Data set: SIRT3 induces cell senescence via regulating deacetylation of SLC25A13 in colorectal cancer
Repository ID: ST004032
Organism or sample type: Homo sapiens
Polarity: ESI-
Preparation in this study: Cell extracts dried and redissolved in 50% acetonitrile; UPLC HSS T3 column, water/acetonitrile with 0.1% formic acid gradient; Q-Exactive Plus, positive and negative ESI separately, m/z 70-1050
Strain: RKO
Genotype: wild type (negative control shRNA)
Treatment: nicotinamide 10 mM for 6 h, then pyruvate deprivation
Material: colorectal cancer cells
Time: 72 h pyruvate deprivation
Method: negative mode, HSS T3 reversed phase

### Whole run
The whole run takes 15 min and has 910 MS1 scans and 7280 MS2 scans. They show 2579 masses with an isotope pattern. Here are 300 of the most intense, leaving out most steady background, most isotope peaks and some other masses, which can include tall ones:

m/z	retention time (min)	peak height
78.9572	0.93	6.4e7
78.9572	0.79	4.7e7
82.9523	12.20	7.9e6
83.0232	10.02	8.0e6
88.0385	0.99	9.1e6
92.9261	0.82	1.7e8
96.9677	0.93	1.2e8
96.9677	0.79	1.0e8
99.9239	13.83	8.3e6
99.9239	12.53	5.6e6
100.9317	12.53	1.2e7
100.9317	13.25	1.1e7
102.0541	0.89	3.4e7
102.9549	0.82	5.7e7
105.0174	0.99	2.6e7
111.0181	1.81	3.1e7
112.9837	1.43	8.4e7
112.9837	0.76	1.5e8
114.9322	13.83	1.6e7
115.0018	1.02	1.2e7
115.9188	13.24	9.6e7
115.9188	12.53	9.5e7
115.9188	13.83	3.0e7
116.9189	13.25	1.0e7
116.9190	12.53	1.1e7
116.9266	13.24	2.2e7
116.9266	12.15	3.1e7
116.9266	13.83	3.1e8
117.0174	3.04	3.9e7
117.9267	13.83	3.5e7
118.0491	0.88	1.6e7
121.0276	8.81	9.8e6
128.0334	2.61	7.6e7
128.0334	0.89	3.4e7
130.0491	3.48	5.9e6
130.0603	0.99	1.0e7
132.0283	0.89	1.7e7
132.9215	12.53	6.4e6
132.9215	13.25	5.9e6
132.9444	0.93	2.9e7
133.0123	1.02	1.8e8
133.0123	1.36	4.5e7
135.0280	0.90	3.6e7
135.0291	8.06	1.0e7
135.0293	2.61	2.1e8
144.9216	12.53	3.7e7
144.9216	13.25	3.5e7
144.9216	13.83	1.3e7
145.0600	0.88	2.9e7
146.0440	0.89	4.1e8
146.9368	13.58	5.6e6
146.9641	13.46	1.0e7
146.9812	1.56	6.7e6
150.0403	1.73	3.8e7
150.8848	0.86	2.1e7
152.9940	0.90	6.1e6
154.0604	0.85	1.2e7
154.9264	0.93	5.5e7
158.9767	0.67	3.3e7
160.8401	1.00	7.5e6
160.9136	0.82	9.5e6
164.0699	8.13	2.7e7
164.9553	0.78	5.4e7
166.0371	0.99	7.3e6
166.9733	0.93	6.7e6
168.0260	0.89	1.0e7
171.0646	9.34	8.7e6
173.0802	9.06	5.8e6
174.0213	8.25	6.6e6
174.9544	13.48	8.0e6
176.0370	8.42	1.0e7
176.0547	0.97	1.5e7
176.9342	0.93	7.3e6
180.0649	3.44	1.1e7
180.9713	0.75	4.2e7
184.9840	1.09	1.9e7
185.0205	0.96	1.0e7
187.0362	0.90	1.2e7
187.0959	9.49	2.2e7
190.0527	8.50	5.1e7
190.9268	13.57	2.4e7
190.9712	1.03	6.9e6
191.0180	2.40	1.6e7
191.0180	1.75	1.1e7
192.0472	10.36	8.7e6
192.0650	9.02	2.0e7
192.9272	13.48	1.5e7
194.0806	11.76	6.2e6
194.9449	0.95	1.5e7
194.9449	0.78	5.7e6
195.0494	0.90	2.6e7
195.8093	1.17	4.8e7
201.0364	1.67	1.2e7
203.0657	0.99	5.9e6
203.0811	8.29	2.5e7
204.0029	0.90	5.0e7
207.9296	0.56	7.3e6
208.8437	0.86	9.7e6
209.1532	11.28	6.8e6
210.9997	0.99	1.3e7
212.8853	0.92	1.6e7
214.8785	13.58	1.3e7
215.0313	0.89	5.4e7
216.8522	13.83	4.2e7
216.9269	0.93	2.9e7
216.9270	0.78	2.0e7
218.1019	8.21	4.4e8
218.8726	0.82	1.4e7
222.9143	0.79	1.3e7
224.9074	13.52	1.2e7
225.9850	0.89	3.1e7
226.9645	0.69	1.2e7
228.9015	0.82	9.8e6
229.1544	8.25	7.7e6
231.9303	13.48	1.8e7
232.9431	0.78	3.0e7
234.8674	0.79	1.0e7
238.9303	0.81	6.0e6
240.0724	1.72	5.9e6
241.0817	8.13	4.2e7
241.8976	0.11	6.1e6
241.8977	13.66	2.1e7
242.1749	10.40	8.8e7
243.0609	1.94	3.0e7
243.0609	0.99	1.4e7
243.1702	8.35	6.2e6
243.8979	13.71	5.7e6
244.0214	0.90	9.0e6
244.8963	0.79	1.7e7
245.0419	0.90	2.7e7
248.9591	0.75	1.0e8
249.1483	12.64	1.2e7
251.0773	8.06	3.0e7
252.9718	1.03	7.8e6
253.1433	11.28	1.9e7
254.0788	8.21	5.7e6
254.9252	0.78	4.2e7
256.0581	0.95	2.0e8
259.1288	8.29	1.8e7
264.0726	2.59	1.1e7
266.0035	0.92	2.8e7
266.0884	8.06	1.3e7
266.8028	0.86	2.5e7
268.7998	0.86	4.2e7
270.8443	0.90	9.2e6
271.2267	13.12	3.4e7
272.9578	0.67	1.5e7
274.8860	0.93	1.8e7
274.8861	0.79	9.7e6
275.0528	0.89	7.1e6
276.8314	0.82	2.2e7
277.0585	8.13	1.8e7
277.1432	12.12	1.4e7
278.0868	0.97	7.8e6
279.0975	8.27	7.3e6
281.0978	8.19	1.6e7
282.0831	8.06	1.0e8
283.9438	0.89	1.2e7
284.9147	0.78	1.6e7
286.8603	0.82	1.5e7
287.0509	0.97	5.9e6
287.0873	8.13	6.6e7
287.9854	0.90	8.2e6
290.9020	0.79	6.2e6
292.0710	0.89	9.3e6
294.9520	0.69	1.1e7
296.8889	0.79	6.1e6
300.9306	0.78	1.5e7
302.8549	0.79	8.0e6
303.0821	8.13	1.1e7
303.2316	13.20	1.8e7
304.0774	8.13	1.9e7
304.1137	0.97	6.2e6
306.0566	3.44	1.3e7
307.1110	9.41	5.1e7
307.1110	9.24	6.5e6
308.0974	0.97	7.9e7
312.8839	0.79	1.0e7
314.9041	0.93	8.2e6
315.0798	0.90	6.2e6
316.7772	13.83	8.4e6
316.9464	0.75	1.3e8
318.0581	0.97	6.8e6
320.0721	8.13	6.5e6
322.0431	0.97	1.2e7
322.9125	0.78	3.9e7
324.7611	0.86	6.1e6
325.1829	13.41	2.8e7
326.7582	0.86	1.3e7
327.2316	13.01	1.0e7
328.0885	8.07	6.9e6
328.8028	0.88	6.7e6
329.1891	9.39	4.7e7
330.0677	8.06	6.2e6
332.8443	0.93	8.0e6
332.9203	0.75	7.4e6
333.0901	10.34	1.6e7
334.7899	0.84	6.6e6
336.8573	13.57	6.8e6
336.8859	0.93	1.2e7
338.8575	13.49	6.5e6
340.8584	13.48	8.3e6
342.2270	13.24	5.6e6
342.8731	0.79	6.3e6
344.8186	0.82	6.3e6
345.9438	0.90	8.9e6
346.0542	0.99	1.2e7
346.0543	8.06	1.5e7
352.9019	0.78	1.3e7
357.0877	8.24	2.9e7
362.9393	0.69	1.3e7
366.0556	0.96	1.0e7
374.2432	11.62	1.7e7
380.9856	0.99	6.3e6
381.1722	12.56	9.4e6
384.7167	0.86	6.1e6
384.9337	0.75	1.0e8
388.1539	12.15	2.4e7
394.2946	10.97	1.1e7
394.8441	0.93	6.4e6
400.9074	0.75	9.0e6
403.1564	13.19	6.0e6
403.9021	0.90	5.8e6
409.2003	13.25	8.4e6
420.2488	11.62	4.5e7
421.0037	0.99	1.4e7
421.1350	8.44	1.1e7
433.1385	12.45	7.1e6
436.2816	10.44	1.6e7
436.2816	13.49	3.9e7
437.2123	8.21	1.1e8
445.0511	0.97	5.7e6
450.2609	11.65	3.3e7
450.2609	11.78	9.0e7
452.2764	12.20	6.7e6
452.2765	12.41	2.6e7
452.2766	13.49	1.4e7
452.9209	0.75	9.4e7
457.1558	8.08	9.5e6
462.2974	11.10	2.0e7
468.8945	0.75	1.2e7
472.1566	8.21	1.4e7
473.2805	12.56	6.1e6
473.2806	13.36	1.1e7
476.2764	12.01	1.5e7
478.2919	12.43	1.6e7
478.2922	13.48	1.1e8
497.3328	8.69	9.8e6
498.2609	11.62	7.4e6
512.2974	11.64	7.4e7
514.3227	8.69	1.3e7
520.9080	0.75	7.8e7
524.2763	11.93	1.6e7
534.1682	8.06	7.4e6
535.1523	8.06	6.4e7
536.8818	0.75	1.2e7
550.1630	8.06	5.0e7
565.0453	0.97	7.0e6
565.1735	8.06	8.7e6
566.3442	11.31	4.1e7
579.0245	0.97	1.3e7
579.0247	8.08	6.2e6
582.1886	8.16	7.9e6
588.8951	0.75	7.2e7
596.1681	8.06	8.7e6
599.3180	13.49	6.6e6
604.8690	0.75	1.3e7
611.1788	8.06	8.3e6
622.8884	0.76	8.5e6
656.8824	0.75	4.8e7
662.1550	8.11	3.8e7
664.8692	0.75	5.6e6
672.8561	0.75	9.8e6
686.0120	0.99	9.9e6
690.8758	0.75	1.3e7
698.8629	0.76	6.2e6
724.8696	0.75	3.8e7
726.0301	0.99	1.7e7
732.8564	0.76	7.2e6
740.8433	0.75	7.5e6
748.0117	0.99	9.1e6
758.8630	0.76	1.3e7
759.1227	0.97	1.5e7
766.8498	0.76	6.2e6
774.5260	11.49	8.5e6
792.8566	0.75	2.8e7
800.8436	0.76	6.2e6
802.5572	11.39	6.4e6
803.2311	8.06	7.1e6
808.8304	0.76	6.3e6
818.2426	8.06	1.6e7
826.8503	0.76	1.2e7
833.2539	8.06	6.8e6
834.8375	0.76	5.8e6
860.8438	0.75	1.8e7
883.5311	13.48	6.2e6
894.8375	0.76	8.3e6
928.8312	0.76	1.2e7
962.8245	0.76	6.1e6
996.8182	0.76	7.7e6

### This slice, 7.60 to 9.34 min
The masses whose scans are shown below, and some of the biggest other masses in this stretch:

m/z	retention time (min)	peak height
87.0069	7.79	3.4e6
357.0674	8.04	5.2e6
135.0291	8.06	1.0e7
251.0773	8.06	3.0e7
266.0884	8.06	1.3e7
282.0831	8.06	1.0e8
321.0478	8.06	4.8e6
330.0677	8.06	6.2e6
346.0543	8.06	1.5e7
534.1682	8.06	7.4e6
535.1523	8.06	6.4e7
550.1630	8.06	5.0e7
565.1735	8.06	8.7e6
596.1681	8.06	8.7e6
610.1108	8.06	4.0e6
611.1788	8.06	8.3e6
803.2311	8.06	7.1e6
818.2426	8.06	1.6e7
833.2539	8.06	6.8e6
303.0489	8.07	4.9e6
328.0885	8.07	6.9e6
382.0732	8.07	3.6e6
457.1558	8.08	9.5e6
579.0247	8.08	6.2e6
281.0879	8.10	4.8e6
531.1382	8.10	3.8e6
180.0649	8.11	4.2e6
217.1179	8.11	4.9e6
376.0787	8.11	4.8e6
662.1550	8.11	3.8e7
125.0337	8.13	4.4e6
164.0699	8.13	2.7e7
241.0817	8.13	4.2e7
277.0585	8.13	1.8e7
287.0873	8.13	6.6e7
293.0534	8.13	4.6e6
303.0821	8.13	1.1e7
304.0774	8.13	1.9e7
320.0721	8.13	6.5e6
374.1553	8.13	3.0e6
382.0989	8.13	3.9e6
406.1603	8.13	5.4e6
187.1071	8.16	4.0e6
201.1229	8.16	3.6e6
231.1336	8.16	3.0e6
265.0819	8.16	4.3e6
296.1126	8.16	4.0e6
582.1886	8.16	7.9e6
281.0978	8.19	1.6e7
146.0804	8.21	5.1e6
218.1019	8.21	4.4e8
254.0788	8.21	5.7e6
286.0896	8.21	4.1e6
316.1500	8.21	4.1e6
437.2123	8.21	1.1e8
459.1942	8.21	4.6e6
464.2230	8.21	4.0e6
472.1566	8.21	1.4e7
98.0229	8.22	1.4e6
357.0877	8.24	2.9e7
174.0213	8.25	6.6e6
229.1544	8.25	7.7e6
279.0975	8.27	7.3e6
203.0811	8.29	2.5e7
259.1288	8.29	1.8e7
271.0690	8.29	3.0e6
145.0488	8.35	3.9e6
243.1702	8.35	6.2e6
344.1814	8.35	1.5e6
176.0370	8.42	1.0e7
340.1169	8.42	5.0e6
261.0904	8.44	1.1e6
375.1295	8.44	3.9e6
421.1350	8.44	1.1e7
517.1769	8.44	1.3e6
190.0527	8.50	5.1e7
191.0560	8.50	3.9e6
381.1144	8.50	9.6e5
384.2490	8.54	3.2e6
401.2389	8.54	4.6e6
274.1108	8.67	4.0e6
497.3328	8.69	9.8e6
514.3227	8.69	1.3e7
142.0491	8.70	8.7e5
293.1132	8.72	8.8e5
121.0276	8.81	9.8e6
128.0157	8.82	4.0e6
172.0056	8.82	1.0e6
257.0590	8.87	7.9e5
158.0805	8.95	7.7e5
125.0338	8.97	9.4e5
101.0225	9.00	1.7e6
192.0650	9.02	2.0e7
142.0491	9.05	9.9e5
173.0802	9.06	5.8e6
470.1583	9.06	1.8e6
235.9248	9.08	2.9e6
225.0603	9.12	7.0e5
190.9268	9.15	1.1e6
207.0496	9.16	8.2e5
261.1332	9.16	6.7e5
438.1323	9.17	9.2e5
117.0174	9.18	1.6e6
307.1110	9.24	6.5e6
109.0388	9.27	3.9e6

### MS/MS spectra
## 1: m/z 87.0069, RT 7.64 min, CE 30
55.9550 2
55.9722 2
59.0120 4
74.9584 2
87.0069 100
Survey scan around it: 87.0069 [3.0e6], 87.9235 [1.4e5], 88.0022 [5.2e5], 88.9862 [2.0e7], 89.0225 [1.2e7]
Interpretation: Reads as inorganic or metal-containing ion. Confidence 0.65.

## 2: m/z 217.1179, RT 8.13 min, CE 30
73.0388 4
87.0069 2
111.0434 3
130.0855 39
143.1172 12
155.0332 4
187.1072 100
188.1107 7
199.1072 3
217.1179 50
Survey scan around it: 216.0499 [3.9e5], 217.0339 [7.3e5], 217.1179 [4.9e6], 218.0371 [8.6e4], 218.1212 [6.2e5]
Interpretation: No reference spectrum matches. Formula: undetermined. Losses from the precursor: CH2O to 187.1072, C2H2O3 to 143.1172.

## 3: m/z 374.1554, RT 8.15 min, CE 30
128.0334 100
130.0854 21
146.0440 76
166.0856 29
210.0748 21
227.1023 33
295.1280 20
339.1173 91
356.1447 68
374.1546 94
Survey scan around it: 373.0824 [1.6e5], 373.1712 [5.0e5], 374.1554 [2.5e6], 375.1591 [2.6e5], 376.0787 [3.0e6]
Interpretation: The ion is C15H24N3O8-. Confidence 1.00.

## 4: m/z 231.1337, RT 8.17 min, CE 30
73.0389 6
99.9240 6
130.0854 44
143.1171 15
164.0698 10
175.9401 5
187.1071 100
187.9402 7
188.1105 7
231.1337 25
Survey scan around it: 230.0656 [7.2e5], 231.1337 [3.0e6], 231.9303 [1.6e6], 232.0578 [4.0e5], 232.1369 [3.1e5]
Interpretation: Ion formula probably C10H19N2O4-. The call may need more than this one scan. Confidence 0.57.
Possible structures for C10H20N2O4 [M-H]- (probability): Threonylleucine, CC(C)CC(NC(=O)C(N)C(C)O)C(=O)O (13%) | Thr-Ile, CCC(C)C(NC(=O)C(N)C(C)O)C(=O)O (7%) | none of these (80%)

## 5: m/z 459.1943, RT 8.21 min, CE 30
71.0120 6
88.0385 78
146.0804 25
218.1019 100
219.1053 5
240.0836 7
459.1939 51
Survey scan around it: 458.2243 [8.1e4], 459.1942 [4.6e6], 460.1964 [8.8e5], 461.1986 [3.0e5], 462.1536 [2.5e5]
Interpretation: The ion is C18H32N2NaO10-. This ion alone may not settle the call. Confidence 0.98.

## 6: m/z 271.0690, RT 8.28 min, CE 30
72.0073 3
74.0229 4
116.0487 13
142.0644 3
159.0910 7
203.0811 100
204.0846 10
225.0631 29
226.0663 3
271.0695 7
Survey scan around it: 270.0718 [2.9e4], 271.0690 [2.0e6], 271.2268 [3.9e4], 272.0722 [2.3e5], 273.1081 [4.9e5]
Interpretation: The ion is C12H12N2NaO4-. This ion alone may not settle the call. Confidence 0.98.

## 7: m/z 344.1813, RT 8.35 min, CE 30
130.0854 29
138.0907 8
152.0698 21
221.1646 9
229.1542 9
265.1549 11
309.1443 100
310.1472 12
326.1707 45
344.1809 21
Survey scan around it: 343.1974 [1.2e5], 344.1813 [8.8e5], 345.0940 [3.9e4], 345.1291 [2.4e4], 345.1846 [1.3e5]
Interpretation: C15H26N3O6-; most likely C15H27N3O6 as [M-H]-. No structure assigned. Confidence 0.99. Likely class: Polypeptides.
Possible structures for C15H27N3O6 [M-H]- (probability): Asp-Leu-Val, CC(C)CC(NC(=O)C(N)CC(=O)O)C(=O)NC(C(=O)O)C(C)C (8%) | Asp-Val-Ile, CCC(C)C(NC(=O)C(NC(=O)C(N)CC(=O)O)C(C)C)C(=O)O (7%) | Asp-Val-Leu, CC(C)CC(NC(=O)C(NC(=O)C(N)CC(=O)O)C(C)C)C(=O)O (6%) | Asp-Ile-Val, CCC(C)C(NC(=O)C(N)CC(=O)O)C(=O)NC(C(=O)O)C(C)C (4%) | none of these (75%)

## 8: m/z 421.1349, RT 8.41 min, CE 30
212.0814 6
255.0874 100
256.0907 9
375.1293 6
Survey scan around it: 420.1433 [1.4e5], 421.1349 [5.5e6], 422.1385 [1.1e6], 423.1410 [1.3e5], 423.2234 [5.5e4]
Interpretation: The ion is C18H21N4O8-. Confidence 1.00.

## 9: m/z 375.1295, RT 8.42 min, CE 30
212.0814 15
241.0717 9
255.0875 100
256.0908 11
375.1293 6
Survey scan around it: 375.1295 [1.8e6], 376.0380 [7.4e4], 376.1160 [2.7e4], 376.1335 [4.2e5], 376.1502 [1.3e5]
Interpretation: [M-H]- of C17H20N4O6, probably Riboflavin, Cc1cc2nc3c(=O)[nH]c(=O)nc-3n(CC(O)C(O)C(O)CO)c2cc1C. Confidence 0.79.
Possible structures for C17H20N4O6 [M-H]- (probability): Riboflavin, Cc1cc2nc3c(=O)[nH]c(=O)nc-3n(CC(O)C(O)C(O)CO)c2cc1C (79%) | Cc1cc(CC(O)C(O)C(O)CO)c2nc3[nH]c(=O)[nH]c(=O)c3nc2c1C (7%) | Cc1cc2nc(-c3nnco3)c(=O)n(CC(O)C(O)C(O)CO)c2cc1C (4%) | none of these (10%)

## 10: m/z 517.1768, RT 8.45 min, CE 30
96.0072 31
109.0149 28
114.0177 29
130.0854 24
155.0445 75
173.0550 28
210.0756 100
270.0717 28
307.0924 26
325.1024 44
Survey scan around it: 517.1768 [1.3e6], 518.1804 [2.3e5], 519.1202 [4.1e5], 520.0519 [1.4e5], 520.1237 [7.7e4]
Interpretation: C20H29N4O12-; most likely C20H30N4O12 as [M-H]-. No structure assigned. Confidence 0.99.

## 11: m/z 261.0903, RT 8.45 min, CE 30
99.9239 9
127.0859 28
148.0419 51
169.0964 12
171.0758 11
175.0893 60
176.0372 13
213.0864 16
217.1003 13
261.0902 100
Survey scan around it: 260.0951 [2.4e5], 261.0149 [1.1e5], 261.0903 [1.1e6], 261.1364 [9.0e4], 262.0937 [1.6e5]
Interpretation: The ion is C10H17N2O4S-. Confidence 0.99.

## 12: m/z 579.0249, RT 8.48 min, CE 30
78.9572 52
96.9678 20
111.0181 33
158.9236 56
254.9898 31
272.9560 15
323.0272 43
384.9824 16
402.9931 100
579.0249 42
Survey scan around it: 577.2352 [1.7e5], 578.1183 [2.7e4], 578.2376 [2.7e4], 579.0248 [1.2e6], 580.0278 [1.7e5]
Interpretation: Putatively Uridine 5'-diphosphoglucuronic acid (C15H22N2O18P2, [M-H]-): n1(C2OC(COP(=O)(O)OP(=O)(O)OC3OC(C(=O)O)C(O)C(O)C3O)C(O)C2O)ccc(=O)[nH]c1=O A positional isomer or stereoisomer could give the same spectrum.

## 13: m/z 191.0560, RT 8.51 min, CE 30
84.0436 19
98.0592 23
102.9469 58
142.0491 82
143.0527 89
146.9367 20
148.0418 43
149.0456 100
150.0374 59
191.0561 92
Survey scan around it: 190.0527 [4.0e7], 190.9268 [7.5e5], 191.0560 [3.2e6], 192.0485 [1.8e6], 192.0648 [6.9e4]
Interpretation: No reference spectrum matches. Formula: undetermined. Losses from the precursor: C2H2O to 149.0456, CH4S to 143.0527.

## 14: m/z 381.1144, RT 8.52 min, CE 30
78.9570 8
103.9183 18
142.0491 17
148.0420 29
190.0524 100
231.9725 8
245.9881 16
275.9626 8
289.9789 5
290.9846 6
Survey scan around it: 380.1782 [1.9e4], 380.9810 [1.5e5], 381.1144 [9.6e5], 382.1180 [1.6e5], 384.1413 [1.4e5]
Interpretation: Ion formula probably C14H25N2O6S2-. This ion alone may not settle the call. Confidence 0.80.

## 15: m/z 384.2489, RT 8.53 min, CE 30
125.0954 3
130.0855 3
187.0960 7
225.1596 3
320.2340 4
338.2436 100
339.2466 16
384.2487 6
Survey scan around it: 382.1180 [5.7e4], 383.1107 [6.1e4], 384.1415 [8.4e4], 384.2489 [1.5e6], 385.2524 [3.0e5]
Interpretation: The ion is C19H34N3O5-. Confidence 0.99.

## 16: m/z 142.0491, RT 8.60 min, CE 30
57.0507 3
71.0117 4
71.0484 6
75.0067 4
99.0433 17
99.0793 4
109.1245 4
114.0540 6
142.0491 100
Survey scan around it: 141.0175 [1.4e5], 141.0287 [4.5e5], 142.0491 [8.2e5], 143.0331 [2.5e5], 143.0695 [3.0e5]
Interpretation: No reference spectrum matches. Formula: undetermined. Losses from the precursor: CO to 114.0540, HNCO to 99.0433.

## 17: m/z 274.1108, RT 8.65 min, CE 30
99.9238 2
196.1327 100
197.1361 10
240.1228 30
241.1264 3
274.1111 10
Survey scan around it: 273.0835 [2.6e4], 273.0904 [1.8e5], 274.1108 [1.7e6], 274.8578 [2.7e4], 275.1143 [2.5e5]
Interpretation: C12H20NO4S-; most likely C12H21NO4S as [M-H]-. No structure assigned. Confidence 0.97.

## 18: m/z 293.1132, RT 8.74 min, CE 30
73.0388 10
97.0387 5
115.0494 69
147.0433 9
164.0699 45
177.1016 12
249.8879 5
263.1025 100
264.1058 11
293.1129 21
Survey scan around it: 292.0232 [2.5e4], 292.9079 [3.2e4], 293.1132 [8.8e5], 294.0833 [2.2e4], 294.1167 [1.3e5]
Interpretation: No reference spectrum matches. Formula: undetermined. Losses from the precursor: CH2O to 263.1025, C5H7NO3 to 164.0699.

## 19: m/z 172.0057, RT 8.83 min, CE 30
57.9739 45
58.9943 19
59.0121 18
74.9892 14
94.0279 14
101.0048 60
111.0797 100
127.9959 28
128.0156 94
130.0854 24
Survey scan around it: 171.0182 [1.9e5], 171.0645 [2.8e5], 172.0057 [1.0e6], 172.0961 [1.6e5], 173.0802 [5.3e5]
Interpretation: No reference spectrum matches. Formula: undetermined. Losses from the precursor: CO2 to 128.0156.

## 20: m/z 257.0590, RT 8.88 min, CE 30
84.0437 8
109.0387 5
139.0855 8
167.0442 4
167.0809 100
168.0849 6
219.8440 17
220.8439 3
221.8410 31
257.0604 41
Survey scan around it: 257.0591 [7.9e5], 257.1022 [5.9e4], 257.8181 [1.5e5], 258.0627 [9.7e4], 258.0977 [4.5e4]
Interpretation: C10H13N2O4S-; most likely C10H14N2O4S as [M-H]-. No structure assigned. Confidence 0.82.

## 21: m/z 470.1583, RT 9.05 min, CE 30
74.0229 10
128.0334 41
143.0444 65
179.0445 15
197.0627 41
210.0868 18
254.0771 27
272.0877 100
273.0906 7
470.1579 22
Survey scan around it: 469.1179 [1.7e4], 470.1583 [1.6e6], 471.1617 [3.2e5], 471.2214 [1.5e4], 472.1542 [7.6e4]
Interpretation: The ion is C20H28N3O8S-. Confidence 0.92.

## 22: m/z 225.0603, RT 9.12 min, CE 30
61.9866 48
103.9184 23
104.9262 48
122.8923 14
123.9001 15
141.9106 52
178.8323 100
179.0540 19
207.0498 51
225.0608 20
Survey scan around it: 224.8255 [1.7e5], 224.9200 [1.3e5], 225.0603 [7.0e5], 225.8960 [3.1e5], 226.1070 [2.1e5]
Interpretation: Reads as inorganic or metal-containing ion. A better scan would help confirm this. Confidence 0.78.

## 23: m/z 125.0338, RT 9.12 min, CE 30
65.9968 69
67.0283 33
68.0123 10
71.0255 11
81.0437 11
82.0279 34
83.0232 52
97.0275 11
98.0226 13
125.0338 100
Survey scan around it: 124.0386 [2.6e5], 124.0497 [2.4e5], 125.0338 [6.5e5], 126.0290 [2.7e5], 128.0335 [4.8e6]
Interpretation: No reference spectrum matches. Formula: undetermined. Losses from the precursor: HCN to 98.0226, C2H2O to 83.0232, HNCO to 82.0279, CO2 to 81.0437.

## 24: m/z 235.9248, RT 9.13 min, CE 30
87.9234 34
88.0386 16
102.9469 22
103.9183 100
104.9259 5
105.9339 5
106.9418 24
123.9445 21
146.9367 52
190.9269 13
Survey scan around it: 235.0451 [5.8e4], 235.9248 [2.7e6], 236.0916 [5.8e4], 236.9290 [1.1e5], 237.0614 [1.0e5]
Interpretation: Reads as inorganic or metal-containing ion. Confidence 0.80.

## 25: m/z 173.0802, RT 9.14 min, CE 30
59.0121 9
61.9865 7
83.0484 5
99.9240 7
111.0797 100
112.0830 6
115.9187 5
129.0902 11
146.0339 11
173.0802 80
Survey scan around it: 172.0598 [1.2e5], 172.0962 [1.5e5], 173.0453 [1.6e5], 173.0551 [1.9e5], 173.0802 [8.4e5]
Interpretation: The ion is C8H13O4-. Some main peaks are unassigned, so the spectrum may be mixed.

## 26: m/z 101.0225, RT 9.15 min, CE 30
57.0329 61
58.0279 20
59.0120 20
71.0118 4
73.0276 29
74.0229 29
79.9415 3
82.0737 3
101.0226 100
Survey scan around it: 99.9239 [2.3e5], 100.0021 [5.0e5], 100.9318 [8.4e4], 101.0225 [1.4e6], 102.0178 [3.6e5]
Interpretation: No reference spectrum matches. Formula: undetermined. Losses from the precursor: CO to 73.0276, C2H2O to 59.0120, CO2 to 57.0329.

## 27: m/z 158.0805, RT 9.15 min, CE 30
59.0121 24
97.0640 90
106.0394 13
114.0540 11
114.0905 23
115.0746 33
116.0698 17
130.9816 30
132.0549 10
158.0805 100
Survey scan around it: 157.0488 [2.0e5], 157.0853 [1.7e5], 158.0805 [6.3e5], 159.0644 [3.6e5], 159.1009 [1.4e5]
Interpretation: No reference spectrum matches. Formula: undetermined. Losses from the precursor: C2H2O to 116.0698, HNCO to 115.0746, CO2 to 114.0905.

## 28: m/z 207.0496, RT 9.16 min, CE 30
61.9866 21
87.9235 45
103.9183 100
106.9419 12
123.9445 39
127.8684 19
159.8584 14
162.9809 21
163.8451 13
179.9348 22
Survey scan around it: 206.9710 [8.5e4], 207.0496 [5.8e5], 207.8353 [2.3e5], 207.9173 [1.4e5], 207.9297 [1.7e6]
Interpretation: Reads as inorganic or metal-containing ion. Confidence 0.80.

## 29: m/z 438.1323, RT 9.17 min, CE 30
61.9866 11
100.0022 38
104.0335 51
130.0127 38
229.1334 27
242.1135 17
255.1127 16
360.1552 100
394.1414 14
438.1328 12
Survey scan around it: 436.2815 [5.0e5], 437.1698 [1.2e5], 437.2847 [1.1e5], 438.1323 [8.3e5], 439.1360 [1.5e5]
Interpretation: The ion is C19H24N3O7S-. Confidence 0.95.

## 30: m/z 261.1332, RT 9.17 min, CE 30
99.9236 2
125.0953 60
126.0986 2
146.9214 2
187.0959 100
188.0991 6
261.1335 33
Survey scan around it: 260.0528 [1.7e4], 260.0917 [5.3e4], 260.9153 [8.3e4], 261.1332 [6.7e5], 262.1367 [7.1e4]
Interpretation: Ion formula probably C12H21O6-. Confidence 0.89.

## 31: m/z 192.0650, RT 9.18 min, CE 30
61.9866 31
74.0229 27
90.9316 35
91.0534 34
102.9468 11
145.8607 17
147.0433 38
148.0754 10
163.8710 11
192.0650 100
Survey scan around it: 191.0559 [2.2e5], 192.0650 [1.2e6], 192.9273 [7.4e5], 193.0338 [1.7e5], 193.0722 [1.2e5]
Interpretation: Ion formula probably C10H10NO3-. A better scan would help confirm this. Some main peaks are unassigned, so the spectrum may be mixed.

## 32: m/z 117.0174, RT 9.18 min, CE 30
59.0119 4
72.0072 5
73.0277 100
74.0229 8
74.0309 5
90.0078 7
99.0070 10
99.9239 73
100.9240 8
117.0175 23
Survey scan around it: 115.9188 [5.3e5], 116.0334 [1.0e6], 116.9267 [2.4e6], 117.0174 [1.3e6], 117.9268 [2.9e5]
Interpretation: Reads as inorganic or metal-containing ion. Confidence 0.80. The spectrum may be mixed.

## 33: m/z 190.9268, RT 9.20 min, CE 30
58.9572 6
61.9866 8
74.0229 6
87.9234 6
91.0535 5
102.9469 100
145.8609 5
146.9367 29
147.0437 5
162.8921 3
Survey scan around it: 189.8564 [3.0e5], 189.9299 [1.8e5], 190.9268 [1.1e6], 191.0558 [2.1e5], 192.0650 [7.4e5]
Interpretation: Reads as inorganic or metal-containing ion. Confidence 0.80.

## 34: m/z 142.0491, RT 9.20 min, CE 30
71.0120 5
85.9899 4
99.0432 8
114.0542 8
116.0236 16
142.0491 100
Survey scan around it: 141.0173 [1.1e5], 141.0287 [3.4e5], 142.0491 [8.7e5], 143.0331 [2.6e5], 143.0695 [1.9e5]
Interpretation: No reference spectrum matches. Formula: undetermined. Losses from the precursor: CO to 114.0542, HNCO to 99.0432.

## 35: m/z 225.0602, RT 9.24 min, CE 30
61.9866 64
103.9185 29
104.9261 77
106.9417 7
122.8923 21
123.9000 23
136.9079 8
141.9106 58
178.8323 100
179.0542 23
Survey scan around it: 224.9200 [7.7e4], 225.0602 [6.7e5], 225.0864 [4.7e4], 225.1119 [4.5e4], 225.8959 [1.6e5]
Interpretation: Reads as inorganic or metal-containing ion. Confidence 0.80.

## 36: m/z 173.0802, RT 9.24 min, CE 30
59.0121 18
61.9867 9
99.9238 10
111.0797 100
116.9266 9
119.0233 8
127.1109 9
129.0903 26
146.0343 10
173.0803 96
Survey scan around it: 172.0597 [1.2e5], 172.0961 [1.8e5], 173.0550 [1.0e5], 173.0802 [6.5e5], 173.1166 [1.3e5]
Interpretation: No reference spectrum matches. Formula: undetermined. Losses from the precursor: CO2 to 129.0903.

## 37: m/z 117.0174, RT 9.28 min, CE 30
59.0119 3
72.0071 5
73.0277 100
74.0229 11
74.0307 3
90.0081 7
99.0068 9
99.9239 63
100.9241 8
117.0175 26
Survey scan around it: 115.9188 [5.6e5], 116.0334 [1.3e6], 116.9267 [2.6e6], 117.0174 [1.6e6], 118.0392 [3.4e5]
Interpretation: Reads as inorganic or metal-containing ion. A better scan would help confirm this. Confidence 0.78. The spectrum may be mixed.

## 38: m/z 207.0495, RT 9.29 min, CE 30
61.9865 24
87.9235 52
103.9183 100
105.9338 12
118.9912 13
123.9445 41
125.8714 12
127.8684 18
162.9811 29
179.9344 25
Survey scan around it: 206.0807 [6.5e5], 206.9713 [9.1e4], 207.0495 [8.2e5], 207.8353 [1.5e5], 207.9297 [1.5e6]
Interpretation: Reads as inorganic or metal-containing ion. Confidence 0.80.

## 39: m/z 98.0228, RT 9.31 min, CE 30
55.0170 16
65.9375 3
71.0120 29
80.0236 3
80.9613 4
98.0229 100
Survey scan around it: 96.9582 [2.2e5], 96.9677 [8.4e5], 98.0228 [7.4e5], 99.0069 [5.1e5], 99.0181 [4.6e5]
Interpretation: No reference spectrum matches. Formula: undetermined. Losses from the precursor: HCN to 71.0120, HNCO to 55.0170.

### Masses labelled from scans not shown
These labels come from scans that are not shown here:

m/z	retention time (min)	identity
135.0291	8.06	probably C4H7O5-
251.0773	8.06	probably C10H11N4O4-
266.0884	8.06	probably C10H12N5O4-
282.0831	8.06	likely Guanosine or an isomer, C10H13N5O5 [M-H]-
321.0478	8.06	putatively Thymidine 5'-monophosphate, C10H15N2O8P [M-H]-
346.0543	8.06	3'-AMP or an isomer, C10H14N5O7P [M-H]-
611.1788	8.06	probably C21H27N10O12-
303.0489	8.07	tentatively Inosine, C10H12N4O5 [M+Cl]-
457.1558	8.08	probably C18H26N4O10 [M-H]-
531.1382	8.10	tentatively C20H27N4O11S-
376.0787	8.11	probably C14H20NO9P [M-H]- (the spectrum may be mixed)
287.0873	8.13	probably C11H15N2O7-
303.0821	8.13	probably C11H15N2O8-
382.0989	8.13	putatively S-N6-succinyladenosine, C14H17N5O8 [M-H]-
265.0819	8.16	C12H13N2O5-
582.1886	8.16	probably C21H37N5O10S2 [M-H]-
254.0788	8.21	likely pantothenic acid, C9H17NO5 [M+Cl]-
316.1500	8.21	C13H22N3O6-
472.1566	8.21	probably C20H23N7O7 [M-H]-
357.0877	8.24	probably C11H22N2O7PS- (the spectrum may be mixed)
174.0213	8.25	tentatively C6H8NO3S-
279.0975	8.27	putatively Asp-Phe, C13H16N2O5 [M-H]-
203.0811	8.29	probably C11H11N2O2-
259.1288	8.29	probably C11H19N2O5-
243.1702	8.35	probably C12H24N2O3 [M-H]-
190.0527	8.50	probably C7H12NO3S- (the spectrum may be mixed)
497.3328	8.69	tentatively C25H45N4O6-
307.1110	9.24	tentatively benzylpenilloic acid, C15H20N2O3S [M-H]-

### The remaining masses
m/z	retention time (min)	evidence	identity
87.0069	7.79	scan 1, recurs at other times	probably an inorganic or metal-containing ion (perhaps background, or a peak's tail)
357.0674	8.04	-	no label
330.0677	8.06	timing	probably [M+NO3]- of the molecule that gives 303.0489 (tentatively Inosine)
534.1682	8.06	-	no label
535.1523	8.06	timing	probably [2M-H]- of the molecule that gives 303.0489 (tentatively Inosine)
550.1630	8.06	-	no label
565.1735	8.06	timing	probably [2M-H]- of the molecule that gives 282.0831 (likely Guanosine or an isomer)
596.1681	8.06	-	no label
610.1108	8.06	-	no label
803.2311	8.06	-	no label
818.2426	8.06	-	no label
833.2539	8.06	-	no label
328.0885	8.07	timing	probably [M+HCOO]- of the molecule that gives 282.0831 (likely Guanosine or an isomer)
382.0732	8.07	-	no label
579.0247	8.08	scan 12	putatively Uridine 5'-diphosphoglucuronic acid or an isomer, C15H22N2O18P2 [M-H]-
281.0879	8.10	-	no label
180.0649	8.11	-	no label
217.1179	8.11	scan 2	no label
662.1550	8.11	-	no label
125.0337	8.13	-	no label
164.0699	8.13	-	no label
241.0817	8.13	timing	probably [M-H]- of the molecule that gives 287.0873 (C10H14N2O5)
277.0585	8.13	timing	probably [M+Cl]- of the molecule that gives 287.0873 (C10H14N2O5)
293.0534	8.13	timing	probably [M+Cl]- of the molecule that gives 303.0821 (C10H14N2O6)
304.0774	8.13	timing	probably [M+NO3]- of the molecule that gives 287.0873 (C10H14N2O5)
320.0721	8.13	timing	probably [M+NO3]- of the molecule that gives 303.0821 (C10H14N2O6)
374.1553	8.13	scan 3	C15H24N3O8-
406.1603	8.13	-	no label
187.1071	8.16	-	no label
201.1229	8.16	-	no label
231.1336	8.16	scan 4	tentatively C10H19N2O4-
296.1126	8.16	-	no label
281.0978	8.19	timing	probably [M+NO3]- of the molecule that gives 254.0788 (likely pantothenic acid)
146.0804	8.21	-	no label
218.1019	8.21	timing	probably [M-H]- of the molecule that gives 254.0788 (likely pantothenic acid)
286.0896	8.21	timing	probably [M-H+HCOONa]- of the molecule that gives 254.0788 (likely pantothenic acid)
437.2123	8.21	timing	probably [2M-H]- of the molecule that gives 254.0788 (likely pantothenic acid)
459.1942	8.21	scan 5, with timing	probably [2M+Na-2H]- of the molecule that gives 254.0788 (likely pantothenic acid)
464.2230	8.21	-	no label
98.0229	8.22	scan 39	no label
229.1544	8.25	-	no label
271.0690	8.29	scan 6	probably C12H12N2NaO4-
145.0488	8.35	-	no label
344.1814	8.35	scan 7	probably C15H27N3O6 [M-H]-
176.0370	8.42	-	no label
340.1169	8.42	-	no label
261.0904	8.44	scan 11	C10H17N2O4S-
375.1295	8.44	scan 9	likely Riboflavin, C17H20N4O6 [M-H]-
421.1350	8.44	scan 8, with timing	probably [M+HCOO]- of the molecule that gives 375.1295 (likely Riboflavin)
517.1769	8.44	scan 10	probably C20H30N4O12 [M-H]-
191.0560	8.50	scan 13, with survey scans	probably an isotope peak of 190.0527
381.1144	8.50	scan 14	tentatively C14H25N2O6S2-
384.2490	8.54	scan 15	C19H34N3O5-
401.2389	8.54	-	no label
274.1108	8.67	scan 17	probably C12H21NO4S [M-H]-
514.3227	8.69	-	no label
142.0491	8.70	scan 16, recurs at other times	no label (perhaps background, or a peak's tail)
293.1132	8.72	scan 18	no label
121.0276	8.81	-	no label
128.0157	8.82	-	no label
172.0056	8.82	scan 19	no label
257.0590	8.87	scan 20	probably C10H14N2O4S [M-H]-
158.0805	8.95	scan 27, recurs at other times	no label (perhaps background, or a peak's tail)
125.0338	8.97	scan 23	no label
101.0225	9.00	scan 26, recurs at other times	no label (perhaps background, or a peak's tail)
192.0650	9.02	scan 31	tentatively C10H10NO3- (the spectrum may be mixed)
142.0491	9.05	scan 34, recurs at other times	no label (perhaps background, or a peak's tail)
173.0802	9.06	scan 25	probably C8H13O4- (the spectrum may be mixed)
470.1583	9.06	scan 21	C20H28N3O8S-
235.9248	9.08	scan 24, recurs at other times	probably an inorganic or metal-containing ion (perhaps background, or a peak's tail)
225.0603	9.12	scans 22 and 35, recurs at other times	probably an inorganic or metal-containing ion (perhaps background, or a peak's tail)
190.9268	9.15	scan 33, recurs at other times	probably an inorganic or metal-containing ion (perhaps background, or a peak's tail)
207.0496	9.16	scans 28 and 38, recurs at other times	probably an inorganic or metal-containing ion (perhaps background, or a peak's tail)
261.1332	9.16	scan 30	tentatively C12H21O6-
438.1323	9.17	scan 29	C19H24N3O7S-
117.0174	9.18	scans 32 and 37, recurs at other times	probably an inorganic or metal-containing ion (perhaps background, or a peak's tail)
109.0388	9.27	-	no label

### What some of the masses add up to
- At 8.06 min, 3 masses probably come from one molecule, likely Guanosine or an isomer (C10H13N5O5): 282.0831 [M-H]-, 328.0885 [M+HCOO]- and 565.1735 [2M-H]-.
- At 8.07 min, 3 masses probably come from one molecule, tentatively Inosine (C10H12N4O5): 303.0489 [M+Cl]-, 330.0677 [M+NO3]- and 535.1523 [2M-H]-.
- At 8.13 min, 4 masses probably come from one molecule, C10H14N2O5: 287.0873 [M+HCOO]-, 241.0817 [M-H]-, 277.0585 [M+Cl]- and 304.0774 [M+NO3]-.
- At 8.13 min, 3 masses probably come from one molecule, C10H14N2O6: 303.0821 [M+HCOO]-, 293.0534 [M+Cl]- and 320.0721 [M+NO3]-.
- At 8.21 min, 6 masses probably come from one molecule, likely pantothenic acid (C9H17NO5): 254.0788 [M+Cl]-, 218.1019 [M-H]-, 281.0978 [M+NO3]-, 286.0896 [M-H+HCOONa]-, 437.2123 [2M-H]- and 459.1942 [2M+Na-2H]-.
- At 8.44 min, 2 masses probably come from one molecule, likely Riboflavin (C17H20N4O6): 375.1295 [M-H]- and 421.1350 [M+HCOO]-.